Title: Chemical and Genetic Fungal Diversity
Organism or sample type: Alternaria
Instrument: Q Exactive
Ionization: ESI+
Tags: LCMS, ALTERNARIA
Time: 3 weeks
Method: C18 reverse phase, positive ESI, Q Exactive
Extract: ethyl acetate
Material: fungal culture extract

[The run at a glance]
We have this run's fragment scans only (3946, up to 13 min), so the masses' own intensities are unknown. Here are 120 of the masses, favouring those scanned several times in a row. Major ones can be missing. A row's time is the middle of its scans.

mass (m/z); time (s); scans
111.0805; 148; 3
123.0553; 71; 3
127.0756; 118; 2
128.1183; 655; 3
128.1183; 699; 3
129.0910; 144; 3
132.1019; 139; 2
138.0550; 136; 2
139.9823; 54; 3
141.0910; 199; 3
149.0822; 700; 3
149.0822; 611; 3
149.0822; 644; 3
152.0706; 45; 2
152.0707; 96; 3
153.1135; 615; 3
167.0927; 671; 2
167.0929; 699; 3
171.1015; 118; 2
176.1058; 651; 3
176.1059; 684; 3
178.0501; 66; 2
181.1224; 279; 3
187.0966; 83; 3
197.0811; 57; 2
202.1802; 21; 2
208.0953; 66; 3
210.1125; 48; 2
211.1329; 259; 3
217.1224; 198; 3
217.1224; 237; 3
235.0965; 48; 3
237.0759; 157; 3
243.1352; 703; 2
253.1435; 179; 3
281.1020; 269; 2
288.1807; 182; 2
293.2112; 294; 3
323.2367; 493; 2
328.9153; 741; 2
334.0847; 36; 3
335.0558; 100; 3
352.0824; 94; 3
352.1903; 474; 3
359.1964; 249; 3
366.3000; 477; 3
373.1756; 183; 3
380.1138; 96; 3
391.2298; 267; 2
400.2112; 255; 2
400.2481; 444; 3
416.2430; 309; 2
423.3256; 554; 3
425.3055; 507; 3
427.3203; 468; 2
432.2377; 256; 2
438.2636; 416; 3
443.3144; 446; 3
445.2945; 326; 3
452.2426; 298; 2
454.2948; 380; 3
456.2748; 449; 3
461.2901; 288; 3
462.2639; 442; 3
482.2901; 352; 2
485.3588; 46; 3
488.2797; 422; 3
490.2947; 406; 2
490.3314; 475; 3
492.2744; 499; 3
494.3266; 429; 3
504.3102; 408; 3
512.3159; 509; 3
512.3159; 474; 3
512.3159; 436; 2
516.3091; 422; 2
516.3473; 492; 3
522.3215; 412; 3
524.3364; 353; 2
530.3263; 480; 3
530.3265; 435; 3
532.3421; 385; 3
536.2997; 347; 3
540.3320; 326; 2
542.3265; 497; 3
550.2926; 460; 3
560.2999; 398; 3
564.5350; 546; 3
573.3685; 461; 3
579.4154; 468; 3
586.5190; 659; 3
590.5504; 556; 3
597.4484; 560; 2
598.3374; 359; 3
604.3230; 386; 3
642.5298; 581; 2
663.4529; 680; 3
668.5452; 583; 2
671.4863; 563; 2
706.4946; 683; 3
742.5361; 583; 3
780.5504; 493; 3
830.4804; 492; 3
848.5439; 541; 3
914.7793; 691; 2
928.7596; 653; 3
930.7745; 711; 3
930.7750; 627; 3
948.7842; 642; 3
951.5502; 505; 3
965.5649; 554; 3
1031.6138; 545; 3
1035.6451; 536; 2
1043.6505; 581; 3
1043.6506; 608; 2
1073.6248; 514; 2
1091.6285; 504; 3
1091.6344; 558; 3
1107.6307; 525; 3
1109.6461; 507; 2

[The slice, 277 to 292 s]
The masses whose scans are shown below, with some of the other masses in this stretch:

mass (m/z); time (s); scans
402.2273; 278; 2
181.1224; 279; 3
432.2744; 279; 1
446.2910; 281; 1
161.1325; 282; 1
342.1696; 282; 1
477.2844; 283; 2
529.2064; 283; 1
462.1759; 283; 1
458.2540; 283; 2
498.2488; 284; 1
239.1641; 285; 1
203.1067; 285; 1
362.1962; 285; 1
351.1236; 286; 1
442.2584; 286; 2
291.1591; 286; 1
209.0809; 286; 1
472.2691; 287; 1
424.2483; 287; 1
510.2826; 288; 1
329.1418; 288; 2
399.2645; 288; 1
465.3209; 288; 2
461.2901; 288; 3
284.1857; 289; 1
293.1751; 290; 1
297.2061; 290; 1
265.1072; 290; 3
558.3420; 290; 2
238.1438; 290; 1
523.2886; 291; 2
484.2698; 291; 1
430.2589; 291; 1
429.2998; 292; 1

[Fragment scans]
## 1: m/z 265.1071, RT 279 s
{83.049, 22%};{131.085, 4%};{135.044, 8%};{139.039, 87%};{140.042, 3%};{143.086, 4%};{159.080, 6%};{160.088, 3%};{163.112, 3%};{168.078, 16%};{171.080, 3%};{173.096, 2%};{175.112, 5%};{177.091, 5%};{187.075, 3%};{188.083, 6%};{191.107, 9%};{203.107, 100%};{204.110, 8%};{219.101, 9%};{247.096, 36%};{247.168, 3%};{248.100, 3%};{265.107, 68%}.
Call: Ion formula C14H17O5+; adduct and structure open.
Annotated peaks: 265.107 C14H17O5+ (precursor); 247.096 C14H15O4+ (loss of H2O); 219.101 C13H15O3+ (loss of CH2O2); 203.107 C13H15O2+ (loss of CH2O3); 191.107 C12H15O2+ (loss of C2H2O3); 177.091 C11H13O2+ (loss of C3H4O3); 175.112 C12H15O+ (loss of C2H2O4); 168.078 C9H12O3+•; 159.080 C11H11O+ (loss of C3H6O4); 143.086 C11H11+ (loss of C3H6O5); 139.039 C7H7O3+ (loss of C7H10O2); 135.044 C8H7O2+ (loss of C6H10O3); 131.085 C10H11+ (loss of C4H6O5); 83.049 C5H7O+ (loss of C9H10O4)

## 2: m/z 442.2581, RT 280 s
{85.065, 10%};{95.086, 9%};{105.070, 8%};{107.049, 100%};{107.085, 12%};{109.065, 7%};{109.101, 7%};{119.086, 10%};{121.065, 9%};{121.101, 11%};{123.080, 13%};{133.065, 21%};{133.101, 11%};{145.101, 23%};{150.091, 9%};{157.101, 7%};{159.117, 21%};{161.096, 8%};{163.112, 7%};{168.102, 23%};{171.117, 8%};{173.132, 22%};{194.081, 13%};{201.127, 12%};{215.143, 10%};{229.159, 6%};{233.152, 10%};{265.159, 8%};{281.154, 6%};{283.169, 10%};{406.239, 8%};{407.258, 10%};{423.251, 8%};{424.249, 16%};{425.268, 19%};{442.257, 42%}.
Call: Ion formula C26H36NO5+; adduct and structure open.
Annotated peaks: 442.257 C26H36NO5+ (precursor); 424.249 C26H34NO4+ (loss of H2O); 406.239 C26H32NO3+ (loss of 2 H2O); 283.169 C19H23O2+ (loss of C7H13NO3); 281.154 C19H21O2+ (loss of C7H15NO3); 265.159 C19H21O+ (loss of C7H15NO4); 229.159 C16H21O+; 215.143 C15H19O+; 201.127 C14H17O+; 194.081 C10H12NO3+; 173.132 C13H17+; 171.117 C13H15+; 168.102 C9H14NO2+; 163.112 C11H15O+; 161.096 C11H13O+; 159.117 C12H15+; 157.101 C12H13+; 150.091 C9H12NO+; 145.101 C11H13+; 133.065 C9H9O+; 123.080 C8H11O+; 121.065 C8H9O+; 119.086 C9H11+; 109.101 C8H13+; 109.065 C7H9O+; 107.085 C8H11+; 107.049 C7H7O+; 105.070 C8H9+; 95.086 C7H11+; 85.065 C5H9O+

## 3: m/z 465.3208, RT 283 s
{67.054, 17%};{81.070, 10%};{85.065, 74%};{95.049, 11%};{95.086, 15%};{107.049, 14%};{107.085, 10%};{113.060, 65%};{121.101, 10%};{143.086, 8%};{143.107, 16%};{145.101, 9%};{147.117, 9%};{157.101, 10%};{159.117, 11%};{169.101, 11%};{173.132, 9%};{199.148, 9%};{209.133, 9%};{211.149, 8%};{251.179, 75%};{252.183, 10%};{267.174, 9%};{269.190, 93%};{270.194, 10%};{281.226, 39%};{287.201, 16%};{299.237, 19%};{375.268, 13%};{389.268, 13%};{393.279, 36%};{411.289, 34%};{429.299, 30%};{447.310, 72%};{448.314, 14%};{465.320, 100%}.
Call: C27H45O6+; most likely C27H44O6 as [M+H]+. No structure assigned.
Annotated peaks: 465.320 C27H45O6+ (precursor); 447.310 C27H43O5+ (loss of H2O); 429.299 C27H41O4+ (loss of 2 H2O); 411.289 C27H39O3+ (loss of 3 H2O); 393.279 C27H37O2+; 389.268 C24H37O4+ (loss of C3H8O2); 375.268 C27H35O+; 299.237 C21H31O+ (loss of C6H14O5); 287.201 C19H27O2+ (loss of C8H18O4); 251.179 C19H23+; 211.149 C16H19+; 209.133 C16H17+; 199.148 C15H19+; 173.132 C13H17+; 169.101 C13H13+; 159.117 C12H15+; 157.101 C12H13+; 145.101 C11H13+; 143.107 C8H15O2+; 143.086 C11H11+; 113.060 C6H9O2+; 107.085 C8H11+; 107.049 C7H7O+; 95.086 C7H11+; 95.049 C6H7O+; 85.065 C5H9O+; 81.070 C6H9+; 67.054 C5H7+

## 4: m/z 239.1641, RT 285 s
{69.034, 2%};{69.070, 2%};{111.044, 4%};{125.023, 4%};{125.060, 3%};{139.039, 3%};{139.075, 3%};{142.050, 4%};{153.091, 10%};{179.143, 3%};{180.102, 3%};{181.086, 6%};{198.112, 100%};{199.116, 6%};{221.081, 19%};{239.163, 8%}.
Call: Ion formula probably C14H23O3+. Much of the strong signal is not assigned to this ion.

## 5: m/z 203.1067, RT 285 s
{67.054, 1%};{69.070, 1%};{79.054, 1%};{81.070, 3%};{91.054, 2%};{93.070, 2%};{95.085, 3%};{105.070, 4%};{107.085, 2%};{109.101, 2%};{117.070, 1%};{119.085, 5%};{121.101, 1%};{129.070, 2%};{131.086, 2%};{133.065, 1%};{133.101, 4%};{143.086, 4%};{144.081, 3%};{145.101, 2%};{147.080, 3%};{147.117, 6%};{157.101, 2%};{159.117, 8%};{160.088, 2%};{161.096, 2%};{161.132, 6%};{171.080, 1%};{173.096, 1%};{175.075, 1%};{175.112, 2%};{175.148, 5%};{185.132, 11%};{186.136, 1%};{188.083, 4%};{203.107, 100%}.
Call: Ion formula C13H15O2+; adduct and structure open.
Annotated peaks: 203.107 C13H15O2+ (precursor); 188.083 C12H12O2+•; 175.112 C12H15O+ (loss of CO); 175.075 C11H11O2+ (loss of C2H4); 173.096 C12H13O+ (loss of CH2O); 171.080 C12H11O+ (loss of CH4O); 161.096 C11H13O+ (loss of C2H2O); 160.088 C11H12O+•; 159.117 C12H15+ (loss of CO2); 157.101 C12H13+ (loss of CH2O2); 147.080 C10H11O+ (loss of C3H4O); 145.101 C11H13+ (loss of C2H2O2); 143.086 C11H11+ (loss of C2H4O2); 133.065 C9H9O+ (loss of C4H6O); 131.086 C10H11+ (loss of C3H4O2); 129.070 C10H9+ (loss of C3H6O2); 119.085 C9H11+ (loss of C4H4O2); 117.070 C9H9+ (loss of C4H6O2); 107.085 C8H11+ (loss of C5H4O2); 105.070 C8H9+ (loss of C5H6O2); 95.085 C7H11+ (loss of C6H4O2); 93.070 C7H9+ (loss of C6H6O2); 91.054 C7H7+ (loss of C6H8O2); 81.070 C6H9+ (loss of C7H6O2); 79.054 C6H7+ (loss of C7H8O2); 69.070 C5H9+ (loss of C8H6O2); 67.054 C5H7+ (loss of C8H8O2)

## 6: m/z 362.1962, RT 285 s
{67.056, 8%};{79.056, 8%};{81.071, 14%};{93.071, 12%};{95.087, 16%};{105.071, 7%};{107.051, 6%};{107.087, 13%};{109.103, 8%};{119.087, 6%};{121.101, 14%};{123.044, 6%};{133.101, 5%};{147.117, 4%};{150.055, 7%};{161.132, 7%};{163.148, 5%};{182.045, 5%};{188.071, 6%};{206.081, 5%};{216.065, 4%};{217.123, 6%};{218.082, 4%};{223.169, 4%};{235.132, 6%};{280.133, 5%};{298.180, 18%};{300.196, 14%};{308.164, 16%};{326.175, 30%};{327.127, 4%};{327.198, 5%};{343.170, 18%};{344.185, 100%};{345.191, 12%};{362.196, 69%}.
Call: Ion formula C20H28NO5+; adduct and structure open.
Annotated peaks: 362.196 C20H28NO5+ (precursor); 344.185 C20H26NO4+ (loss of H2O); 326.175 C20H24NO3+ (loss of 2 H2O); 308.164 C20H22NO2+ (loss of 3 H2O); 300.196 C19H26NO2+ (loss of CH2O3); 298.180 C19H24NO2+ (loss of CH2O2 + H2O); 280.133 C18H18NO2+; 235.132 C14H19O3+ (loss of C6H9NO2); 223.169 C14H23O2+ (loss of C6H5NO3); 218.082 C12H12NO3+ (loss of C8H16O2); 217.123 C14H17O2+ (loss of C6H11NO3); 206.081 C11H12NO3+ (loss of C9H16O2); 188.071 C11H10NO2+ (loss of C9H18O3); 182.045 C8H8NO4+ (loss of C12H20O); 163.148 C12H19+ (loss of C8H9NO5); 161.132 C12H17+; 150.055 C8H8NO2+; 123.044 C7H7O2+

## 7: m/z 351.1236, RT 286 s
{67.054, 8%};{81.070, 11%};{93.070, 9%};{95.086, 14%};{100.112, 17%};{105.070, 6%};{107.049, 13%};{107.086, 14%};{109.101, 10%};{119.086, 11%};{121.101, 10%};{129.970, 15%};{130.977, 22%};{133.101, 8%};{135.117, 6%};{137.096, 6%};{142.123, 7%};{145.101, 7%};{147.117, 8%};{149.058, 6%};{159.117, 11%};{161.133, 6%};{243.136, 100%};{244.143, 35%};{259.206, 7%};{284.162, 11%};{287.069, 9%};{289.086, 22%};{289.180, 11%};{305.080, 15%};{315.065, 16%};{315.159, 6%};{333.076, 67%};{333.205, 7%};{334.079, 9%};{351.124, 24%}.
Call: Small ions: 159.117 C12H15+, 145.101 C11H13+, 142.123 C8H16NO+, 137.096 C9H13O+, 119.086 C9H11+, 109.101 C8H13+, 107.086 C8H11+, 107.049 C7H7O+, 105.070 C8H9+, 100.112 C6H14N+, 95.086 C7H11+, 93.070 C7H9+, 81.070 C6H9+, 67.054 C5H7+. No formula scored well. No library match.

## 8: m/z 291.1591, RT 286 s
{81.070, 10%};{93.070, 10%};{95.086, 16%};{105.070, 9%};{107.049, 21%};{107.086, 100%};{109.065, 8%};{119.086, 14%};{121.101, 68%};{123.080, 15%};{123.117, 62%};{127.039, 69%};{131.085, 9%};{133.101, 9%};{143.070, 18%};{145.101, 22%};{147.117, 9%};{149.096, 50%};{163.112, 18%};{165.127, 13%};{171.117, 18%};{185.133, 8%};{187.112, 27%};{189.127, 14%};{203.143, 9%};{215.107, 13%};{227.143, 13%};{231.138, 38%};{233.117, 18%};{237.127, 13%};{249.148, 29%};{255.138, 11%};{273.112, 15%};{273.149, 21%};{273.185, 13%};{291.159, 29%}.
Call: Ion formula C17H23O4+; adduct and structure open.
Annotated peaks: 291.159 C17H23O4+ (precursor); 273.149 C17H21O3+ (loss of H2O); 255.138 C17H19O2+ (loss of 2 H2O); 249.148 C15H21O3+ (loss of C2H2O); 237.127 C17H17O+ (loss of 3 H2O); 233.117 C14H17O3+ (loss of C3H6O); 231.138 C15H19O2+ (loss of C2H4O2); 227.143 C16H19O+ (loss of CH2O2 + H2O); 215.107 C14H15O2+ (loss of C3H8O2); 203.143 C14H19O+ (loss of C3H4O3); 189.127 C13H17O+ (loss of C4H6O3); 187.112 C13H15O+ (loss of C4H8O3); 185.133 C14H17+ (loss of C3H6O4); 171.117 C13H15+ (loss of C4H8O4); 165.127 C11H17O+ (loss of C6H6O3); 163.112 C11H15O+ (loss of C6H8O3); 149.096 C10H13O+ (loss of C7H10O3); 145.101 C11H13+ (loss of C6H10O4); 143.070 C7H11O3+ (loss of C10H12O); 131.085 C10H11+ (loss of C7H12O4); 127.039 C6H7O3+ (loss of C11H16O); 123.117 C9H15+ (loss of C8H8O4); 123.080 C8H11O+ (loss of C9H12O3); 119.086 C9H11+ (loss of C8H12O4); 109.065 C7H9O+ (loss of C10H14O3); 107.086 C8H11+ (loss of C9H12O4); 107.049 C7H7O+ (loss of C10H16O3); 105.070 C8H9+ (loss of C9H14O4); 95.086 C7H11+ (loss of C10H12O4); 93.070 C7H9+ (loss of C10H14O4); 81.070 C6H9+

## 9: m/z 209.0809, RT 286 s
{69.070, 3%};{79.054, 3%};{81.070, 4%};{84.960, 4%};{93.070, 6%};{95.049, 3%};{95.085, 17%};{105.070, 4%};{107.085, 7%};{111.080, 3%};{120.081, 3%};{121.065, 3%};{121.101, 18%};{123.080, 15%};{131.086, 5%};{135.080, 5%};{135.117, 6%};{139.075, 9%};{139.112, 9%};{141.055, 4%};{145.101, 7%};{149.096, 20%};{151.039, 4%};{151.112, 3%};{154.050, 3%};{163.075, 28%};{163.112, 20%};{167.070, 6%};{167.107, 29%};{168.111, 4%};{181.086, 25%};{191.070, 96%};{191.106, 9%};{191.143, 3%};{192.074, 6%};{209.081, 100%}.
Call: Ion formula C11H13O4+; adduct and structure open.
Annotated peaks: 209.081 C11H13O4+ (precursor); 191.070 C11H11O3+ (loss of H2O); 181.086 C10H13O3+ (loss of CO); 167.070 C9H11O3+ (loss of C2H2O); 163.075 C10H11O2+ (loss of CH2O2); 141.055 C7H9O3+ (loss of C4H4O); 139.075 C8H11O2+ (loss of C3H2O2); 135.080 C9H11O+ (loss of C2H2O3); 131.086 C10H11+ (loss of CH2O4); 123.080 C8H11O+ (loss of C3H2O3); 107.085 C8H11+ (loss of C3H2O4); 95.085 C7H11+ (loss of C4H2O4); 93.070 C7H9+ (loss of C4H4O4); 81.070 C6H9+ (loss of C5H4O4)

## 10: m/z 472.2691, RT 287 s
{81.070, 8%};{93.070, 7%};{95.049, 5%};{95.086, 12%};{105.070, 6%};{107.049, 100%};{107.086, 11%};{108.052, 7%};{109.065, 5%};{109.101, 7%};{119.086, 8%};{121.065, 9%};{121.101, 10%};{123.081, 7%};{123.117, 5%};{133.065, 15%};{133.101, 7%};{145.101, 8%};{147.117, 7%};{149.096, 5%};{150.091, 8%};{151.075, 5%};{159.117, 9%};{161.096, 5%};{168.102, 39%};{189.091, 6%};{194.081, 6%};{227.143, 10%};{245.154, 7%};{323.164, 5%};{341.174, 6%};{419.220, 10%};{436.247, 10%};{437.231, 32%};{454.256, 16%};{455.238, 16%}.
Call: Ion formula C27H38NO6+; adduct and structure open.
Annotated peaks: 437.231 C27H33O5+ (loss of H2O + NH3); 436.247 C27H34NO4+ (loss of 2 H2O); 341.174 C21H25O4+ (loss of C6H13NO2); 323.164 C21H23O3+ (loss of C6H15NO3); 245.154 C16H21O2+; 227.143 C16H19O+; 194.081 C10H12NO3+; 189.091 C12H13O2+; 168.102 C9H14NO2+; 161.096 C11H13O+; 159.117 C12H15+; 151.075 C9H11O2+; 150.091 C9H12NO+; 149.096 C10H13O+; 145.101 C11H13+; 133.065 C9H9O+; 123.117 C9H15+; 123.081 C8H11O+; 121.065 C8H9O+; 119.086 C9H11+; 109.101 C8H13+; 109.065 C7H9O+; 107.086 C8H11+; 107.049 C7H7O+; 105.070 C8H9+; 95.086 C7H11+; 95.049 C6H7O+; 93.070 C7H9+; 81.070 C6H9+

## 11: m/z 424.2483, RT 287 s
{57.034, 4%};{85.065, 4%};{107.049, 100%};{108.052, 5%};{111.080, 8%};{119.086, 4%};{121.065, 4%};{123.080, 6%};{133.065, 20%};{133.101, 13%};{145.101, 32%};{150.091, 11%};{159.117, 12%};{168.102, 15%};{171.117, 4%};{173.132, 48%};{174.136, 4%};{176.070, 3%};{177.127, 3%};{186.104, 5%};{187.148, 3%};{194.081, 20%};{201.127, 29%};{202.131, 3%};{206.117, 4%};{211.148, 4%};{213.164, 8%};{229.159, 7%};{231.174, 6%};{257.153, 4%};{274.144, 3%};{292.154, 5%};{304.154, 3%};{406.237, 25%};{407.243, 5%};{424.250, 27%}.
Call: Ion formula C26H34NO4+; adduct and structure open.
Annotated peaks: 424.250 C26H34NO4+ (precursor); 406.237 C26H32NO3+ (loss of H2O); 292.154 C16H22NO4+ (loss of C10H12); 257.153 C17H21O2+ (loss of C9H13NO2); 231.174 C16H23O+ (loss of C10H11NO3); 229.159 C16H21O+ (loss of C10H13NO3); 213.164 C16H21+; 201.127 C14H17O+; 194.081 C10H12NO3+; 173.132 C13H17+; 171.117 C13H15+; 168.102 C9H14NO2+; 159.117 C12H15+; 150.091 C9H12NO+; 145.101 C11H13+; 133.065 C9H9O+; 123.080 C8H11O+; 121.065 C8H9O+; 111.080 C7H11O+; 107.049 C7H7O+

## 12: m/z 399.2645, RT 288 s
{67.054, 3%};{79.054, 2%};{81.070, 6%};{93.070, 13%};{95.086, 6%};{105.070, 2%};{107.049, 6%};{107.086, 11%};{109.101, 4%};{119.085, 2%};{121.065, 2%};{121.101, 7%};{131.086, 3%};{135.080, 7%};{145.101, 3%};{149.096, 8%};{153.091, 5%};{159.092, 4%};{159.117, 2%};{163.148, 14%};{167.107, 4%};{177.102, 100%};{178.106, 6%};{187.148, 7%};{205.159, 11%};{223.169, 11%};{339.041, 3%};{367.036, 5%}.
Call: Ranked ion formulas (unconfirmed): C24H35N2O3+ 0.61. If right, neutral C24H34N2O3, [M+H]+. Assuming C24H35N2O3+: assigned ions: 223.169 C14H23O2+, 205.159 C14H21O+, 187.148 C14H19+, 177.102 C10H13N2O+, 163.148 C12H19+, 153.091 C9H13O2+, 149.096 C10H13O+, 135.080 C9H11O+, 109.101 C8H13+, 107.086 C8H11+, 107.049 C7H7O+, 95.086 C7H11+, 93.070 C7H9+, 81.070 C6H9+. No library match.

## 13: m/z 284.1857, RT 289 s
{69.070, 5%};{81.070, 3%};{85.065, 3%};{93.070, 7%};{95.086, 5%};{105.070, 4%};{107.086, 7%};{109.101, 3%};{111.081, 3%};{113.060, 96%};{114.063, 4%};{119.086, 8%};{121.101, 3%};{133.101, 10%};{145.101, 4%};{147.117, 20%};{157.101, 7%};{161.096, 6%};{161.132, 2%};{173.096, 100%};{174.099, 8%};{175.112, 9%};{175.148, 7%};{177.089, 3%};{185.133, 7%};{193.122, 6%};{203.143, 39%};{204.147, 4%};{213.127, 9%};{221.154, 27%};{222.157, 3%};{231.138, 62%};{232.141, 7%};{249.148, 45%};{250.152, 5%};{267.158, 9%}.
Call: C15H26NO4+; most likely C15H22O4 as [M+NH4]+. No structure assigned.
Annotated peaks: 267.158 C15H23O4+ (loss of NH3); 249.148 C15H21O3+ (loss of H2O + NH3); 231.138 C15H19O2+ (loss of 2 H2O + NH3); 221.154 C14H21O2+ (loss of CH5NO2); 213.127 C15H17O+; 203.143 C14H19O+; 193.122 C12H17O2+ (loss of C3H9NO2); 185.133 C14H17+; 175.148 C13H19+ (loss of C2H7NO4); 175.112 C12H15O+; 173.096 C12H13O+; 157.101 C12H13+; 119.086 C9H11+ (loss of C6H15NO4); 113.060 C6H9O2+ (loss of C9H17NO2); 107.086 C8H11+ (loss of C7H15NO4); 95.086 C7H11+ (loss of C8H15NO4); 93.070 C7H9+ (loss of C8H17NO4); 69.070 C5H9+

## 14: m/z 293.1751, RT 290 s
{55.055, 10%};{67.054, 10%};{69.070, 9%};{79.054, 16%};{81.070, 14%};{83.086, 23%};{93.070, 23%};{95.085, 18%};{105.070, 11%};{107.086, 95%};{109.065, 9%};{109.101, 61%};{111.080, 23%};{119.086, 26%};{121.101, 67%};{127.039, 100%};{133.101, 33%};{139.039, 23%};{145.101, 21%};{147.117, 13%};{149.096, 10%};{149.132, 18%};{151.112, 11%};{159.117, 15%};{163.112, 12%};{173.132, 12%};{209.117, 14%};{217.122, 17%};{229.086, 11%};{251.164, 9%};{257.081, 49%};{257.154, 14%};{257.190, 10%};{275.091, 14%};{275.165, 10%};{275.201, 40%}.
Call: Ion formula C17H25O4+; adduct and structure open.
Annotated peaks: 275.165 C17H23O3+ (loss of H2O); 257.154 C17H21O2+ (loss of 2 H2O); 251.164 C15H23O3+ (loss of C2H2O); 217.122 C14H17O2+ (loss of C3H8O2); 209.117 C12H17O3+ (loss of C5H8O); 173.132 C13H17+ (loss of C4H8O4); 163.112 C11H15O+ (loss of C6H10O3); 159.117 C12H15+ (loss of C5H10O4); 151.112 C10H15O+ (loss of C7H10O3); 149.132 C11H17+ (loss of C6H8O4); 149.096 C10H13O+ (loss of C7H12O3); 145.101 C11H13+ (loss of C6H12O4); 139.039 C7H7O3+ (loss of C10H18O); 127.039 C6H7O3+ (loss of C11H18O); 119.086 C9H11+ (loss of C8H14O4); 111.080 C7H11O+ (loss of C10H14O3); 109.101 C8H13+ (loss of C9H12O4); 109.065 C7H9O+ (loss of C10H16O3); 107.086 C8H11+ (loss of C9H14O4); 105.070 C8H9+ (loss of C9H16O4); 95.085 C7H11+ (loss of C10H14O4); 93.070 C7H9+; 83.086 C6H11+; 81.070 C6H9+; 79.054 C6H7+; 69.070 C5H9+; 67.054 C5H7+; 55.055 C4H7+

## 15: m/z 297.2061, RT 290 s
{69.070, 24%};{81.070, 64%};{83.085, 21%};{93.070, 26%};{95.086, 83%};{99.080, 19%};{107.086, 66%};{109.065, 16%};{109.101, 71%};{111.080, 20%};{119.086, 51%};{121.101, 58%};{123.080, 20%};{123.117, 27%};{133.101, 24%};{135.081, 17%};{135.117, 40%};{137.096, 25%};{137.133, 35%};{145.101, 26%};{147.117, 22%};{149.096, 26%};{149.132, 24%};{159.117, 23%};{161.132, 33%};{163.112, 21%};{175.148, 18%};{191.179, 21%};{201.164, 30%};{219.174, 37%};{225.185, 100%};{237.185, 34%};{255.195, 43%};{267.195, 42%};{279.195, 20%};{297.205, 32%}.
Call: Ion formula C17H29O4+; adduct and structure open.
Annotated peaks: 297.205 C17H29O4+ (precursor); 279.195 C17H27O3+ (loss of H2O); 267.195 C16H27O3+ (loss of CH2O); 255.195 C15H27O3+ (loss of C2H2O); 237.185 C15H25O2+ (loss of C2H4O2); 225.185 C14H25O2+ (loss of C3H4O2); 219.174 C15H23O+ (loss of C2H6O3); 201.164 C15H21+; 191.179 C14H23+ (loss of C3H6O4); 175.148 C13H19+ (loss of C4H10O4); 163.112 C11H15O+ (loss of C6H14O3); 161.132 C12H17+ (loss of C5H12O4); 159.117 C12H15+; 149.132 C11H17+ (loss of C6H12O4); 149.096 C10H13O+ (loss of C7H16O3); 145.101 C11H13+; 137.133 C10H17+ (loss of C7H12O4); 137.096 C9H13O+ (loss of C8H16O3); 135.081 C9H11O+ (loss of C8H18O3); 123.117 C9H15+ (loss of C8H14O4); 123.080 C8H11O+ (loss of C9H18O3); 119.086 C9H11+ (loss of C8H18O4); 111.080 C7H11O+ (loss of C10H18O3); 109.101 C8H13+ (loss of C9H16O4); 109.065 C7H9O+ (loss of C10H20O3); 107.086 C8H11+ (loss of C9H18O4); 99.080 C6H11O+ (loss of C11H18O3); 95.086 C7H11+; 93.070 C7H9+; 83.085 C6H11+; 81.070 C6H9+; 69.070 C5H9+

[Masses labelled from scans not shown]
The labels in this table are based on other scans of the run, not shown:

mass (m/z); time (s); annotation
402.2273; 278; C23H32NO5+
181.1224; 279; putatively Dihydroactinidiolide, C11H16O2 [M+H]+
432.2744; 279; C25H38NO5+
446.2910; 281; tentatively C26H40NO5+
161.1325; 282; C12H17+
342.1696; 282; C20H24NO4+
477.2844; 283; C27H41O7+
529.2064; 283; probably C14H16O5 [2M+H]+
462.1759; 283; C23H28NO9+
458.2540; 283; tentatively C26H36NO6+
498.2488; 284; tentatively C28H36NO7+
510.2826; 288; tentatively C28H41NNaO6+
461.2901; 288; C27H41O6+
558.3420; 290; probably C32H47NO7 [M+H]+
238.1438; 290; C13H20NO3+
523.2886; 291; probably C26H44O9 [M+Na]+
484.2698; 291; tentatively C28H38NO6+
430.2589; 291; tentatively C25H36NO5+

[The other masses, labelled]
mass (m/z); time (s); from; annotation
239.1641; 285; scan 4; tentatively C14H23O3+ (the spectrum may be mixed)
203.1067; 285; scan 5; C13H15O2+
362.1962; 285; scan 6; C20H28NO5+
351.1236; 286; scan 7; unknown
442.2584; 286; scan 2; C26H36NO5+
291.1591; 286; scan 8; C17H23O4+
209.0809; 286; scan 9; C11H13O4+
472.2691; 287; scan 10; C27H38NO6+
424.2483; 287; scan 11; C26H34NO4+
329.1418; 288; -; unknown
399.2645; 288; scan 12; unknown
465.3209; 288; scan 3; probably C27H44O6 [M+H]+
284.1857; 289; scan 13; probably C15H22O4 [M+NH4]+
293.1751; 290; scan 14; C17H25O4+
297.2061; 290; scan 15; C17H29O4+
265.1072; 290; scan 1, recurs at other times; C14H17O5+ (perhaps background, or a peak's tail)
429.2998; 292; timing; probably [M+H-2H2O]+ of the molecule that gives 465.3209 (C27H44O6)

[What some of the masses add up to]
- At 288 s, 2 masses probably come from one molecule, C27H44O6: 465.3209 [M+H]+ and 429.2998 [M+H-2H2O]+.